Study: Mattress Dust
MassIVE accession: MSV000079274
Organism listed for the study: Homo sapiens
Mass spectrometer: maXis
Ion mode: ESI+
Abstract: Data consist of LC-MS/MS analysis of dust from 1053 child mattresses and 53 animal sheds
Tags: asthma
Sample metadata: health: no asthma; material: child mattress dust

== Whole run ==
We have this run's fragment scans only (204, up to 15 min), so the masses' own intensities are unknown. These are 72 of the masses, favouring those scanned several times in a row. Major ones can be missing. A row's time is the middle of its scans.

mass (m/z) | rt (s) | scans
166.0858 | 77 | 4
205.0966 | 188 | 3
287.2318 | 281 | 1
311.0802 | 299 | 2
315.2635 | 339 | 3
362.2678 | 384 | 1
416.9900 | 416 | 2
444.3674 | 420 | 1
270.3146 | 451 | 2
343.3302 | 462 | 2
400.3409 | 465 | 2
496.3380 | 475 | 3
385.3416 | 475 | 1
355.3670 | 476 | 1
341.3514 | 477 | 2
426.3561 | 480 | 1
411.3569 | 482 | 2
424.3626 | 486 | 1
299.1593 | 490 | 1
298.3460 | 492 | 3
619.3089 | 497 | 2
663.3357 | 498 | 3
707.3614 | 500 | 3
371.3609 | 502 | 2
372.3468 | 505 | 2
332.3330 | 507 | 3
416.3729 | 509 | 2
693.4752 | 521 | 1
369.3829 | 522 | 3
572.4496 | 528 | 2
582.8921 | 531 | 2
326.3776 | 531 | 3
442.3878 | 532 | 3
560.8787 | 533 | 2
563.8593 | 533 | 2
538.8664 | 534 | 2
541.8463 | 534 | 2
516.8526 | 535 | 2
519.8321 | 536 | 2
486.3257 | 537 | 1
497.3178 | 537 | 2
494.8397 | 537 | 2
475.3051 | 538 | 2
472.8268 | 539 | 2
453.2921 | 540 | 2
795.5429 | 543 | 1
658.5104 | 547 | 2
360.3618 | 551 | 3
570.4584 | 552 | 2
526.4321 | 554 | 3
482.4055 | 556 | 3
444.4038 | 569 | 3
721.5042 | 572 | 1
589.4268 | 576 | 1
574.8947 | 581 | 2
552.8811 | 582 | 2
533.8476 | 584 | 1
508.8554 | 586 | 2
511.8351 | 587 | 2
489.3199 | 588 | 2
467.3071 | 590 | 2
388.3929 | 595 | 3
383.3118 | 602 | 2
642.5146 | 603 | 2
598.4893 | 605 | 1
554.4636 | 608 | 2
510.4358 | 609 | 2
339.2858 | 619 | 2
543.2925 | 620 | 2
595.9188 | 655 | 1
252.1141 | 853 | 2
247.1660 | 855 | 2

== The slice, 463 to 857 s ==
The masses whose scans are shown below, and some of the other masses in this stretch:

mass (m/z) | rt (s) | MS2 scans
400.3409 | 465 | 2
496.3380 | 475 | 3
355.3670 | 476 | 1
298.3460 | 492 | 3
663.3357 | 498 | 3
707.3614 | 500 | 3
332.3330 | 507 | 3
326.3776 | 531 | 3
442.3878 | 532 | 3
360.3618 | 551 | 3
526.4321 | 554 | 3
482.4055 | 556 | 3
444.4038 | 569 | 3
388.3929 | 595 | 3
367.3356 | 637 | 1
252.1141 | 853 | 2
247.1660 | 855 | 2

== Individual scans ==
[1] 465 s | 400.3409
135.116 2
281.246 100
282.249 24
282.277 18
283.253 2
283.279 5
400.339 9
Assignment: Ion C23H46NO4+, likely [M]+ of C23H46NO4; structure open. Estimated probability 0.95.
Possible structures for C23H46NO4 [M]+ (probability): 0.25 CCCCCCC=CCCCCCCCC(=O)OCC[N+](C)(CCO)CCO | 0.09 2-[(3S)-3-acetyloxyhexadecanoyl]oxyethyl-trimethylazanium, CCCCCCCCCCCCCC(CC(=O)OCC[N+](C)(C)C)OC(C)=O | 0.66 not listed
Peak formulas, by exact mass: m/z 281.246 C18H33O2+ (loss of C5H13NO2) | m/z 282.277 C18H36NO+ (loss of C5H10O3) | m/z 400.339 C23H46NO4+ (precursor)

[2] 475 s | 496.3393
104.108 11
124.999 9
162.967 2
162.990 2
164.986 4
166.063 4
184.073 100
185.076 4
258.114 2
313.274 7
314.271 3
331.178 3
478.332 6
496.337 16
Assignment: Lipid: LPC 16:0 (C24H50NO7P, [M+H]+).
Peak formulas, by exact mass: m/z 104.108 C5H14NO+ | m/z 124.999 C2H6O4P+ | m/z 184.073 C5H15NO4P+ | m/z 313.274 C19H37O3+ (loss of C5H14NO4P) | m/z 478.332 C24H49NO6P+ (loss of H2O) | m/z 496.337 C24H51NO7P+ (precursor)

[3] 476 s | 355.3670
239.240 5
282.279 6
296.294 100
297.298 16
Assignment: Ion formula C22H47N2O+; adduct and structure open. Estimated probability 0.99.
Possible structures for C22H47N2O [M]+ (probability): 0.26 3-(hexadecanoylamino)propyl-trimethylazanium, CCCCCCCCCCCCCCCC(=O)NCCC[N+](C)(C)C | 0.04 2-[hexadecanoyl(methyl)amino]ethyl-trimethylazanium, CCCCCCCCCCCCCCCC(=O)N(C)CC[N+](C)(C)C | 0.03 CCCCCCCCCCCCCCCNC(=O)CCC[N+](C)(C)C (in silico) | 0.67 not listed
Peak formulas, by exact mass: m/z 239.240 C16H31O+ (loss of C6H16N2) | m/z 282.279 C18H36NO+ (loss of C4H11N) | m/z 296.294 C19H38NO+ (loss of C3H9N)

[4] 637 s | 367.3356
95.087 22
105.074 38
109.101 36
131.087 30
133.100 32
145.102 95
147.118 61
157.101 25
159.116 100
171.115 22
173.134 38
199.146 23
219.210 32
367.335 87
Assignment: Ion C27H43+, likely [M+H-2H2O]+ of C27H46O2; structure open. Estimated probability 0.89. Likely class: Steroids and steroid derivatives.
Peak formulas, by exact mass: m/z 95.087 C7H11+ | m/z 109.101 C8H13+ | m/z 131.087 C10H11+ | m/z 133.100 C10H13+ | m/z 145.102 C11H13+ | m/z 147.118 C11H15+ | m/z 157.101 C12H13+ | m/z 159.116 C12H15+ | m/z 171.115 C13H15+ (loss of C14H28) | m/z 173.134 C13H17+ (loss of C14H26) | m/z 199.146 C15H19+ (loss of C12H24) | m/z 219.210 C16H27+ (loss of C11H16) | m/z 367.335 C27H43+ (precursor)

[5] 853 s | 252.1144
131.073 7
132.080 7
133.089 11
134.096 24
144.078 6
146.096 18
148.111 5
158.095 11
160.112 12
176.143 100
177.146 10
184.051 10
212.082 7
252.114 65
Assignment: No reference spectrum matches. Tentative formulas, best first: C14H19ClNO+, score 0.37.

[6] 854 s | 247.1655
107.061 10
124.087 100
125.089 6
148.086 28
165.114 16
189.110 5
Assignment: Best ion formula, uncertain: C12H19N6+. Estimated probability 0.74.
Peak formulas, by exact mass: m/z 107.061 C6H7N2+ (loss of C6H12N4) | m/z 124.087 C6H10N3+ (loss of C6H9N3) | m/z 148.086 C8H10N3+ (loss of C4H9N3) | m/z 165.114 C8H13N4+ (loss of C4H6N2)

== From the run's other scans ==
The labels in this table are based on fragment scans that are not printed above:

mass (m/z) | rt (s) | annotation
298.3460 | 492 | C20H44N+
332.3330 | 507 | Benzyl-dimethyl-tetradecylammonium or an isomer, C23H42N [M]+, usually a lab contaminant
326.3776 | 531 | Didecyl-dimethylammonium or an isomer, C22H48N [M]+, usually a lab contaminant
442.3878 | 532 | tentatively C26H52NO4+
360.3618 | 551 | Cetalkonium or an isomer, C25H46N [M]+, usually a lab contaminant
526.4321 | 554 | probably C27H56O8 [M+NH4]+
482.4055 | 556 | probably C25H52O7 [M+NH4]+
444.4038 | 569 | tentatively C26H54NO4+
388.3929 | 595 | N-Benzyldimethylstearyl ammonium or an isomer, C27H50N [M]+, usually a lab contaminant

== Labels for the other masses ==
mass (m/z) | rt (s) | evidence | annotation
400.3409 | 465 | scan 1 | probably C23H46NO4 [M]+
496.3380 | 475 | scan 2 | LPC 16:0, C24H50NO7P [M+H]+
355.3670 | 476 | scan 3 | C22H47N2O+
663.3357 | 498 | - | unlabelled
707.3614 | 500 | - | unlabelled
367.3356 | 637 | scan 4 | probably C27H46O2 [M+H-2H2O]+
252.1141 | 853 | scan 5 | unlabelled
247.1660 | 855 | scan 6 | tentatively C12H19N6+